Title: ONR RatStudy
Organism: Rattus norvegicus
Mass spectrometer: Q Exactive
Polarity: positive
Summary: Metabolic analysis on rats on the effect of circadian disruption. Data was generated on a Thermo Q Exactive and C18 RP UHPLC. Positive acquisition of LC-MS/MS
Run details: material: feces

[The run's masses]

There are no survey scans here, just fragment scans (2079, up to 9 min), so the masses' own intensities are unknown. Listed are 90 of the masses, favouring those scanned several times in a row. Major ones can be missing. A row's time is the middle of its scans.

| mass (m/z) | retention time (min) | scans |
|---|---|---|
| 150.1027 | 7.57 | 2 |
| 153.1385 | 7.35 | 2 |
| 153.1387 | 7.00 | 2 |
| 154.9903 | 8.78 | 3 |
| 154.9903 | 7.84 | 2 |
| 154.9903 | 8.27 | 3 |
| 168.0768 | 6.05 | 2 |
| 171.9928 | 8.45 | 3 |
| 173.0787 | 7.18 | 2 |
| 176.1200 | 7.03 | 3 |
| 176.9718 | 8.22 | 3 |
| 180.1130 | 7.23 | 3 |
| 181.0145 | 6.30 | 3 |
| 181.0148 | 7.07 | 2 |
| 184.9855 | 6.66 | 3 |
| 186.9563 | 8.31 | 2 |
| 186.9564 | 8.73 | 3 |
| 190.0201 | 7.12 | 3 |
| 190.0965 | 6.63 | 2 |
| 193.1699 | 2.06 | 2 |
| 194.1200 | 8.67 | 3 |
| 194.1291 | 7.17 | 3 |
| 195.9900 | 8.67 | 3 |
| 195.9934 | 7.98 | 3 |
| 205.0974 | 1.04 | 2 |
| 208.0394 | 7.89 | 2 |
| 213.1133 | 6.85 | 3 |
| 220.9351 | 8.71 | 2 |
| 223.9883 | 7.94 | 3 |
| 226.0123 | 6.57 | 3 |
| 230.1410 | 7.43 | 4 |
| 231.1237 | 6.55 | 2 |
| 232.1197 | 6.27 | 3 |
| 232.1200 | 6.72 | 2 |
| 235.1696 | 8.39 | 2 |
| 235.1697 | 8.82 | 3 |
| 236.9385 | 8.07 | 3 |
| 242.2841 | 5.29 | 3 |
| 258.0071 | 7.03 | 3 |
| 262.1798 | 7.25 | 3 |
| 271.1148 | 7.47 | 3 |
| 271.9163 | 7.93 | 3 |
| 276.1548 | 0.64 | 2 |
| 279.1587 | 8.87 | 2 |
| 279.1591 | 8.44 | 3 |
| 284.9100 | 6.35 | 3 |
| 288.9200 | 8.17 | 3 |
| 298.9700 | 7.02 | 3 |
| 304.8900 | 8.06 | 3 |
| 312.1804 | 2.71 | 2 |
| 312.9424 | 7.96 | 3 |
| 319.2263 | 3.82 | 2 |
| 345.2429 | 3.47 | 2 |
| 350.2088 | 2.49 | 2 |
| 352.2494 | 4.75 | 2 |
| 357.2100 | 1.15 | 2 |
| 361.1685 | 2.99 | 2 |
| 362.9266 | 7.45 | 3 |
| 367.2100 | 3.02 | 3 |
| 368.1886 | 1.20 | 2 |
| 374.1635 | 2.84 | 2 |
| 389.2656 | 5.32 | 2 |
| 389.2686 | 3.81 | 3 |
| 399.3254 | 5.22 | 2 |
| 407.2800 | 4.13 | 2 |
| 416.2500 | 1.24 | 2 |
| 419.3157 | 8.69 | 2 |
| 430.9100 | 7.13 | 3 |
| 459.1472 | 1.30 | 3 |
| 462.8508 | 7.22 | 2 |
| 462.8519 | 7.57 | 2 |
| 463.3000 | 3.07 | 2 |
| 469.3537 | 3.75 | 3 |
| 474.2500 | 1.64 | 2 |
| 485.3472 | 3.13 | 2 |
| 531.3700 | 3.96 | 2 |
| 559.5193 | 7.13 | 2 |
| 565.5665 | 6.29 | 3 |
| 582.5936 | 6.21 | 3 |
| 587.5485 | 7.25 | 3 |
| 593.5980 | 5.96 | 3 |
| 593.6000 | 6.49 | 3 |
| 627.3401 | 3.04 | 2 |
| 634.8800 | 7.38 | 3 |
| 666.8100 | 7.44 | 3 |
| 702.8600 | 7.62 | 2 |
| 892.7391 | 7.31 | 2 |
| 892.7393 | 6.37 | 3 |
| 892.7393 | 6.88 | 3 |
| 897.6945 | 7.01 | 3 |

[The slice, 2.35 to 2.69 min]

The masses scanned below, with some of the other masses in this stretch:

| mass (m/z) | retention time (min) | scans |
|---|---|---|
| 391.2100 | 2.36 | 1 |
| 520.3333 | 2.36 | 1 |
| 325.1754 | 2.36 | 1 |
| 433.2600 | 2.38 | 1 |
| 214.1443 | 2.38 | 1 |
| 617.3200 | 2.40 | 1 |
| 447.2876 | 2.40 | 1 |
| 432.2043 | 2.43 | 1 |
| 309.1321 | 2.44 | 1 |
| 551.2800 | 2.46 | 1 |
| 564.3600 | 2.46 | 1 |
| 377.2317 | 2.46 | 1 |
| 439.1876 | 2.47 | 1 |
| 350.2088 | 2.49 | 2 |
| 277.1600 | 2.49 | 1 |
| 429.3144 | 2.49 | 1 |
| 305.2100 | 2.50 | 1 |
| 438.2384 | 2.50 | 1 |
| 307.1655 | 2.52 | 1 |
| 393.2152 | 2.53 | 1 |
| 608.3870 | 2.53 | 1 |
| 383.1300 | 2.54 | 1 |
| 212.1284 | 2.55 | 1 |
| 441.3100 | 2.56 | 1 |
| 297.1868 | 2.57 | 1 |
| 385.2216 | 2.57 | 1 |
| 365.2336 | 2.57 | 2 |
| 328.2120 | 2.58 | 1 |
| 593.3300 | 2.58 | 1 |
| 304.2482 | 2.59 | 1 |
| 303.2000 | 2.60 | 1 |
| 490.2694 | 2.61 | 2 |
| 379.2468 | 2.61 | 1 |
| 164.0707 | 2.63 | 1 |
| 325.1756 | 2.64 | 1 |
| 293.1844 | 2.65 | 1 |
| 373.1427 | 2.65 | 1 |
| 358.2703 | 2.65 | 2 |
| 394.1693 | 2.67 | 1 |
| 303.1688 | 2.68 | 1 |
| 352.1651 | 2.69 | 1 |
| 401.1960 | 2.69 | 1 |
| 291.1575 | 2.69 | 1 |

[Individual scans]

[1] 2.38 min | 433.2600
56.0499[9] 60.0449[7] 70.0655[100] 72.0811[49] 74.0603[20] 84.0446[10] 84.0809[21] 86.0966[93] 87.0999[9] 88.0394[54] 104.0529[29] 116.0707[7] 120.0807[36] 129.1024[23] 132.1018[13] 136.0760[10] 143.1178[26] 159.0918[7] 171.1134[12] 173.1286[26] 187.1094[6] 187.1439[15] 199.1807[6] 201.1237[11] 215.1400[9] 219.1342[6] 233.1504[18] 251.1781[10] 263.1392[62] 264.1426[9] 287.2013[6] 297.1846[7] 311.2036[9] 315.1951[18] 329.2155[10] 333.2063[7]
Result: Small ions: 120.0807 C8H10N+, 88.0394 C3H6NO2+, 86.0966 C5H12N+, 72.0811 C4H10N+, 70.0655 C4H8N+. Commonly read as 120.0807 (phenylalanine immonium), 86.0966 (leucine or isoleucine immonium), 70.0655 (proline immonium), though other structures fit. Formula: undetermined. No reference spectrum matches.

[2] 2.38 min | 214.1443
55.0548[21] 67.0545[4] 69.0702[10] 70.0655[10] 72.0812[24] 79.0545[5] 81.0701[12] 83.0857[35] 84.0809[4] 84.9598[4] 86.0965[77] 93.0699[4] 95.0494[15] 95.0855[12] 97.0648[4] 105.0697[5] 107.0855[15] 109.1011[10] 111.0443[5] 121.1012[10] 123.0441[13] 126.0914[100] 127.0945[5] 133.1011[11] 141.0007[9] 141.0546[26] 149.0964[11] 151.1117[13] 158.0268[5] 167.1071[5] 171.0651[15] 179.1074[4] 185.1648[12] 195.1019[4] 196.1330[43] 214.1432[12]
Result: Losses from the precursor: H2O to 196.1330. The ion is C11H20NO3+. This scan alone may not settle the call.

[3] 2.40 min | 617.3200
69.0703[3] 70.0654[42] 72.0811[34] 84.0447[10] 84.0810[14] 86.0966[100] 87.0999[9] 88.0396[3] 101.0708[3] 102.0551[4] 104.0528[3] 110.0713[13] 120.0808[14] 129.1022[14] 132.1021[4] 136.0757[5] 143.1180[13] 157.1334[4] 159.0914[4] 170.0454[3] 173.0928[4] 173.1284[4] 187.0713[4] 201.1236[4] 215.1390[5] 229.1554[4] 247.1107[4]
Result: Small ions: 120.0808 C8H10N+, 86.0966 C5H12N+, 84.0810 C5H10N+, 72.0811 C4H10N+, 70.0654 C4H8N+. Commonly read as 86.0966 (leucine or isoleucine immonium), 70.0654 (proline immonium), though other structures fit. Formula: undetermined. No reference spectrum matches.

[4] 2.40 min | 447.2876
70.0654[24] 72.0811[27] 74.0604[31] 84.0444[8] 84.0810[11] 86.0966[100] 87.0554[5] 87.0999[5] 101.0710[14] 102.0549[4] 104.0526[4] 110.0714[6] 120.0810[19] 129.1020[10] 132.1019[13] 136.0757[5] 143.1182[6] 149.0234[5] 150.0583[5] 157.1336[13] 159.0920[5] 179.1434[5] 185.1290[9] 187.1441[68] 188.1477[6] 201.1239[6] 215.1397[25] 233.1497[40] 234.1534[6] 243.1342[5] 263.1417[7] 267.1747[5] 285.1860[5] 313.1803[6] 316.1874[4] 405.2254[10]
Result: Small ions: 120.0810 C8H10N+, 86.0966 C5H12N+, 74.0604 C3H8NO+, 72.0811 C4H10N+, 70.0654 C4H8N+. Commonly read as 120.0810 (phenylalanine immonium), 86.0966 (leucine or isoleucine immonium), 70.0654 (proline immonium), though other structures fit. Formula: undetermined. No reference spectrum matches.

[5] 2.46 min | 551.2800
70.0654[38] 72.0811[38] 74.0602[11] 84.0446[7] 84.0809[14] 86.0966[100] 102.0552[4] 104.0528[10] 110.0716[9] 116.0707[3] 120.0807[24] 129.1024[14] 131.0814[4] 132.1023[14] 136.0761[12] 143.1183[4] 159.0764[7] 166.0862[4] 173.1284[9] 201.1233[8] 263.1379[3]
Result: Small ions: 132.1023 C6H14NO2+, 120.0807 C8H10N+, 86.0966 C5H12N+, 72.0811 C4H10N+, 70.0654 C4H8N+. Commonly read as 120.0807 (phenylalanine immonium), 86.0966 (leucine or isoleucine immonium), 70.0654 (proline immonium), though other structures fit. Formula: undetermined. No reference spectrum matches.

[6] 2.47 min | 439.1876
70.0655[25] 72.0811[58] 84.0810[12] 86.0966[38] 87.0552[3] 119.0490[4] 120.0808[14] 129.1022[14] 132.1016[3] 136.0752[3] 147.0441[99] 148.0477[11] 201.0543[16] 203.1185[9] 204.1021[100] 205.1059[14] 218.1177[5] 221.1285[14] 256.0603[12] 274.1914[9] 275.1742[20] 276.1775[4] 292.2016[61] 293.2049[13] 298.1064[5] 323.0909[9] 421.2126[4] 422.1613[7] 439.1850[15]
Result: Likely formula C24H26N2O6 ([M+H]+, ion C24H27N2O6+). This scan alone may not settle the call.

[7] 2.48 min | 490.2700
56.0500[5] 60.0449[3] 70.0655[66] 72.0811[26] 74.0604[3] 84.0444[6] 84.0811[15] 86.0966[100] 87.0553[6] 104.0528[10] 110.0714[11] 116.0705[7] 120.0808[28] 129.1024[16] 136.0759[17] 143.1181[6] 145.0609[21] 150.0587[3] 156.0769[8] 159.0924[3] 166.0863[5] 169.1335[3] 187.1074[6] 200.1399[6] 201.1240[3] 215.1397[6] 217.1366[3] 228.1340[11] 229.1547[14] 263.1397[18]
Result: Small ions: 145.0609 C5H9N2O3+, 120.0808 C8H10N+, 86.0966 C5H12N+, 72.0811 C4H10N+, 70.0655 C4H8N+. Commonly read as 120.0808 (phenylalanine immonium), 86.0966 (leucine or isoleucine immonium), 70.0655 (proline immonium), though other structures fit. Formula: undetermined. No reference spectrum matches.

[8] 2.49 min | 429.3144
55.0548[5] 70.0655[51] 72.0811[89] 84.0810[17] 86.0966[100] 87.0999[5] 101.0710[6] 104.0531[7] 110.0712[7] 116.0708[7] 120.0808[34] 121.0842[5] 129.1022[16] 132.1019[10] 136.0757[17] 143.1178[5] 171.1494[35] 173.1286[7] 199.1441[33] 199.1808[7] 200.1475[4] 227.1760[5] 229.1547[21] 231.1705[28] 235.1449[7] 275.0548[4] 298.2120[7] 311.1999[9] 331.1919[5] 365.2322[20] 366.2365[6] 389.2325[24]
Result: Small ions: 120.0808 C8H10N+, 86.0966 C5H12N+, 84.0810 C5H10N+, 72.0811 C4H10N+, 70.0655 C4H8N+. Commonly read as 120.0808 (phenylalanine immonium), 86.0966 (leucine or isoleucine immonium), 84.0810 (lysine or pipecolate immonium), though other structures fit. Candidate ion formulas, none certain: C23H45N2O3S+, score 0.25. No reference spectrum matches.

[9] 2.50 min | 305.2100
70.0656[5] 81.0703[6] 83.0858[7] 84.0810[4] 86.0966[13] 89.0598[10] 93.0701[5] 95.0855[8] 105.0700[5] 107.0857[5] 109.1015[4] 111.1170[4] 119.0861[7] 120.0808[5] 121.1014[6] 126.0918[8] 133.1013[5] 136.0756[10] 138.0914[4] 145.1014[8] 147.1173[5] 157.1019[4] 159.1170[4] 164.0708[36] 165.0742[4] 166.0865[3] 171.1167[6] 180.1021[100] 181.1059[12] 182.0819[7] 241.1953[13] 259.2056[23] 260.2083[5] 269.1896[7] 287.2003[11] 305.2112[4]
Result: Losses from the precursor: H2O to 287.2003, CH2O2 to 259.2056, CH2O2 + H2O to 241.1953. Small ions: 145.1014 C11H13+, 126.0918 C7H12NO+, 95.0855 C7H11+, 89.0598 C4H9O2+, 86.0966 C5H12N+. Formula: undetermined. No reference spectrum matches.

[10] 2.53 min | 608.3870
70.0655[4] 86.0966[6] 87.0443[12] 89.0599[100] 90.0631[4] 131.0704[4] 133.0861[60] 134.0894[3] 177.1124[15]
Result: Fragments: 177.1124 C8H17O4+, 133.0861 C6H13O3+, 131.0704 C6H11O3+, 89.0599 C4H9O2+, 87.0443 C4H7O2+. The ion is C26H58NO14+.

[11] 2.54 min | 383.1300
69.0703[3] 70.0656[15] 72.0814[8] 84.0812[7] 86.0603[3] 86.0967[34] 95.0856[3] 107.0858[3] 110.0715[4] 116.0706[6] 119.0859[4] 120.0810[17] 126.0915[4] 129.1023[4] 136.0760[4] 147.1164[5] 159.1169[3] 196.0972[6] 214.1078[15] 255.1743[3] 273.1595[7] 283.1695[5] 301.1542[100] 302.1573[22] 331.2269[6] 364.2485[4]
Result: Small ions: 120.0810 C8H10N+, 86.0967 C5H12N+, 84.0812 C5H10N+, 72.0814 C4H10N+, 70.0656 C4H8N+. Commonly read as 120.0810 (phenylalanine immonium), 86.0967 (leucine or isoleucine immonium), though other structures fit. Candidate ion formulas, none certain: C17H24ClN4O2S+, score 0.09. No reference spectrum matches.

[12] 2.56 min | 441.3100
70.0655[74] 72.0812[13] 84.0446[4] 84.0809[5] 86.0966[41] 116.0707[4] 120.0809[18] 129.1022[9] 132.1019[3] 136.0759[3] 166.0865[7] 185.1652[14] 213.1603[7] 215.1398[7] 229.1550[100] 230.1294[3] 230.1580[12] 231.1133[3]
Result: Likely formula C22H40N4O5 ([M+H]+, ion C22H41N4O5+).

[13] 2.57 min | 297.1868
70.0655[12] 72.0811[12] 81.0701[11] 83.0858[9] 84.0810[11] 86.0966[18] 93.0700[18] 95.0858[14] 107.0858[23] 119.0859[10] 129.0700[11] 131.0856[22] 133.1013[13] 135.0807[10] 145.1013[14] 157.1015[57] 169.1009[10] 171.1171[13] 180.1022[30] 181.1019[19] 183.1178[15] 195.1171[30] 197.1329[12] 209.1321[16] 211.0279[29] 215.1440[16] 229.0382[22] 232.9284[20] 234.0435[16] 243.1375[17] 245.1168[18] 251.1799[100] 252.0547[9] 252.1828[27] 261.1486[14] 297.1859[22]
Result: Small ions: 157.1015 C12H13+, 131.0856 C10H11+, 107.0858 C8H11+, 93.0700 C7H9+, 86.0966 C5H12N+. Commonly read as 86.0966 (leucine or isoleucine immonium), though other structures fit. Formula: undetermined. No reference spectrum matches.

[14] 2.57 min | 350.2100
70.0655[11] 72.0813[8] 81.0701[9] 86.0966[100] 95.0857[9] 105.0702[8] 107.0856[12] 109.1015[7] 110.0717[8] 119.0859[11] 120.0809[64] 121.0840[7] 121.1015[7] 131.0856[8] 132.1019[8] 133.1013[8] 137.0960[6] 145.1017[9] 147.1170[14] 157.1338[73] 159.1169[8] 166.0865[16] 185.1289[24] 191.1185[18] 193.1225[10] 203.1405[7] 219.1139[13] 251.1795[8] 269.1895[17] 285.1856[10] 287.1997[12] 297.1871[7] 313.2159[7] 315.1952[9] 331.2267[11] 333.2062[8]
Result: Assigned product ions: 191.1185 C11H15N2O+, 185.1289 C9H17N2O2+, 166.0865 C9H12NO2+, 157.1338 C8H17N2O+, 120.0809 C8H10N+, 86.0966 C5H12N+. Likely formula C18H27N3O4 ([M+H]+, ion C18H28N3O4+).
Possible structures for C18H27N3O4 [M+H]+ (probability): 0.08 Ala-Ile-Phe, CCC(C)C(NC(=O)C(C)N)C(=O)NC(Cc1ccccc1)C(=O)O | 0.05 Leu-Ala-Phe, CC(C)CC(N)C(=O)NC(C)C(=O)NC(Cc1ccccc1)C(=O)O | 0.87 none of these

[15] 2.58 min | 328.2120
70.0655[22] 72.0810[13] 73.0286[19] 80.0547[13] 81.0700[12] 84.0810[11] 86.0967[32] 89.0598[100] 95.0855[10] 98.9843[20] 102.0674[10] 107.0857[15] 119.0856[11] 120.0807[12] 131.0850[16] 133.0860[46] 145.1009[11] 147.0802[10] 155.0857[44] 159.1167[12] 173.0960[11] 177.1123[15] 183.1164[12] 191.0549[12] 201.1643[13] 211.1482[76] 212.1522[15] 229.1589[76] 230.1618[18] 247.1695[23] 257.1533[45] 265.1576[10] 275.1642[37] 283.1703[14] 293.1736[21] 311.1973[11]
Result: Assigned ions: 257.1533 C17H21O2+, 229.1589 C16H21O+, 211.1482 C16H19+. The ion is C17H30NO5+.

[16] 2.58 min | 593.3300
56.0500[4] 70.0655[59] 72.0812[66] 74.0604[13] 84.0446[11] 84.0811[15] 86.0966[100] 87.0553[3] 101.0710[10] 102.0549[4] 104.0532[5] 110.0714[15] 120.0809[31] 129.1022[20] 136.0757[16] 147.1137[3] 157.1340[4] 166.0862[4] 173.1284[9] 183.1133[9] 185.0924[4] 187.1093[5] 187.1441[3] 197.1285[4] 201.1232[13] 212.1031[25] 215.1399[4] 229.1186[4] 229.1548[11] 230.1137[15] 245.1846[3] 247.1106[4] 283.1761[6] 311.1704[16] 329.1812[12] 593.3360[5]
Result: Small ions: 120.0809 C8H10N+, 86.0966 C5H12N+, 84.0811 C5H10N+, 72.0812 C4H10N+, 70.0655 C4H8N+. Commonly read as 120.0809 (phenylalanine immonium), 86.0966 (leucine or isoleucine immonium), 70.0655 (proline immonium), though other structures fit. Formula: undetermined. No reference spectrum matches.

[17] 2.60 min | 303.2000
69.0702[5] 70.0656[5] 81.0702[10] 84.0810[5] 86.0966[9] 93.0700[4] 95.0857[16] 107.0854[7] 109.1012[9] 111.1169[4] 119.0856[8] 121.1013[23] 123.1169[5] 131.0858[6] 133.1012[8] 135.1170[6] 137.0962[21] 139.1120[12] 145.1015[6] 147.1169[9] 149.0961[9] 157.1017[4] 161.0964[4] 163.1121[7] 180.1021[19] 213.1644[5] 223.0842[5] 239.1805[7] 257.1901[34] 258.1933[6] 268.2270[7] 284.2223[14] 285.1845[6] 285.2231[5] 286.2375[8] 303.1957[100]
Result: Small ions: 109.1012 C8H13+, 95.0857 C7H11+, 86.0966 C5H12N+, 81.0702 C6H9+, 70.0656 C4H8N+. Commonly read as 86.0966 (leucine or isoleucine immonium), though other structures fit. Formula: undetermined. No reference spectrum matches.

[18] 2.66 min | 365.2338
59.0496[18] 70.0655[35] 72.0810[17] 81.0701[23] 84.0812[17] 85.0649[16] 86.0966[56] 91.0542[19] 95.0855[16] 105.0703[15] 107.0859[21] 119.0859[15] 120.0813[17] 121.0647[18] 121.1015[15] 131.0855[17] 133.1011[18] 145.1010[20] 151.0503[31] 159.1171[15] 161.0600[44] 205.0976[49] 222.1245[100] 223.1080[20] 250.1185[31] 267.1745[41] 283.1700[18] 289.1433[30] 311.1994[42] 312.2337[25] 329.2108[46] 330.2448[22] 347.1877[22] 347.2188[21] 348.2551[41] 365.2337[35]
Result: Small ions: 145.1010 C11H13+, 107.0859 C8H11+, 86.0966 C5H12N+, 81.0701 C6H9+, 70.0655 C4H8N+. Commonly read as 86.0966 (leucine or isoleucine immonium), 70.0655 (proline immonium), though other structures fit. Formula: undetermined. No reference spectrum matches.

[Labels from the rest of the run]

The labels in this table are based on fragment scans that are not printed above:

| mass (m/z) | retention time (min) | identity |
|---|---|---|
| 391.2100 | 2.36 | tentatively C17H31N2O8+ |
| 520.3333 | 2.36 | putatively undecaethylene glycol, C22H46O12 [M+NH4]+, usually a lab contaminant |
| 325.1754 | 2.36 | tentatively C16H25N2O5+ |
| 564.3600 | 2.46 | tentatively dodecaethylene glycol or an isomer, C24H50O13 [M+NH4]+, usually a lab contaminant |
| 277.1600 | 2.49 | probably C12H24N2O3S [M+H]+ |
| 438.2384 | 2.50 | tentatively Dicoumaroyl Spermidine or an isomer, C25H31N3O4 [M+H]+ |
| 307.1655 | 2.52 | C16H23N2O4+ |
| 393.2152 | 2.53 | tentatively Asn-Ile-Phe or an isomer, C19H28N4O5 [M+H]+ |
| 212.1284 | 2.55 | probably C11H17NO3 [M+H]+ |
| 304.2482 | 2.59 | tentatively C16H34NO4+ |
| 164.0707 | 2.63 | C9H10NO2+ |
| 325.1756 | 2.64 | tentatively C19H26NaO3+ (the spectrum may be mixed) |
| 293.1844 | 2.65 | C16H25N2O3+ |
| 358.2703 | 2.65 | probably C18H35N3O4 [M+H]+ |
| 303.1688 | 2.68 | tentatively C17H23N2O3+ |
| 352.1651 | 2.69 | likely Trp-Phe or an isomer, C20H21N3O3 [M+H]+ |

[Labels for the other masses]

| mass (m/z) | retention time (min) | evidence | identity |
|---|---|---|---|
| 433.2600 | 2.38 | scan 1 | unlabelled |
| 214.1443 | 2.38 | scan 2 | probably C11H20NO3+ |
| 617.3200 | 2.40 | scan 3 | unlabelled |
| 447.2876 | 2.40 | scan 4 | unlabelled |
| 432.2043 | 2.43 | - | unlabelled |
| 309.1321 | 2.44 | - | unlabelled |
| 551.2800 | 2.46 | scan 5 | unlabelled |
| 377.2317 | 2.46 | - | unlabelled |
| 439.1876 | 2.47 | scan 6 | probably C24H26N2O6 [M+H]+ |
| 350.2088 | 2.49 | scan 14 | probably C18H27N3O4 [M+H]+ |
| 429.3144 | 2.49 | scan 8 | unlabelled |
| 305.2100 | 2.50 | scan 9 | unlabelled |
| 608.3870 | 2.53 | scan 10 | C26H58NO14+, in a PEG-type series, so probably a contaminant |
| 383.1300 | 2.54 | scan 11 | unlabelled |
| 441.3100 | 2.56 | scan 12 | probably C22H40N4O5 [M+H]+ |
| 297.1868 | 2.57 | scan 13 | unlabelled |
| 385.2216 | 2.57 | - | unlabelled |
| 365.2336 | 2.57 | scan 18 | unlabelled |
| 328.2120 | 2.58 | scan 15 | C17H30NO5+ |
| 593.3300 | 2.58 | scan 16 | unlabelled |
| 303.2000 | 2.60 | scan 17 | unlabelled |
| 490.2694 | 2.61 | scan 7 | unlabelled |
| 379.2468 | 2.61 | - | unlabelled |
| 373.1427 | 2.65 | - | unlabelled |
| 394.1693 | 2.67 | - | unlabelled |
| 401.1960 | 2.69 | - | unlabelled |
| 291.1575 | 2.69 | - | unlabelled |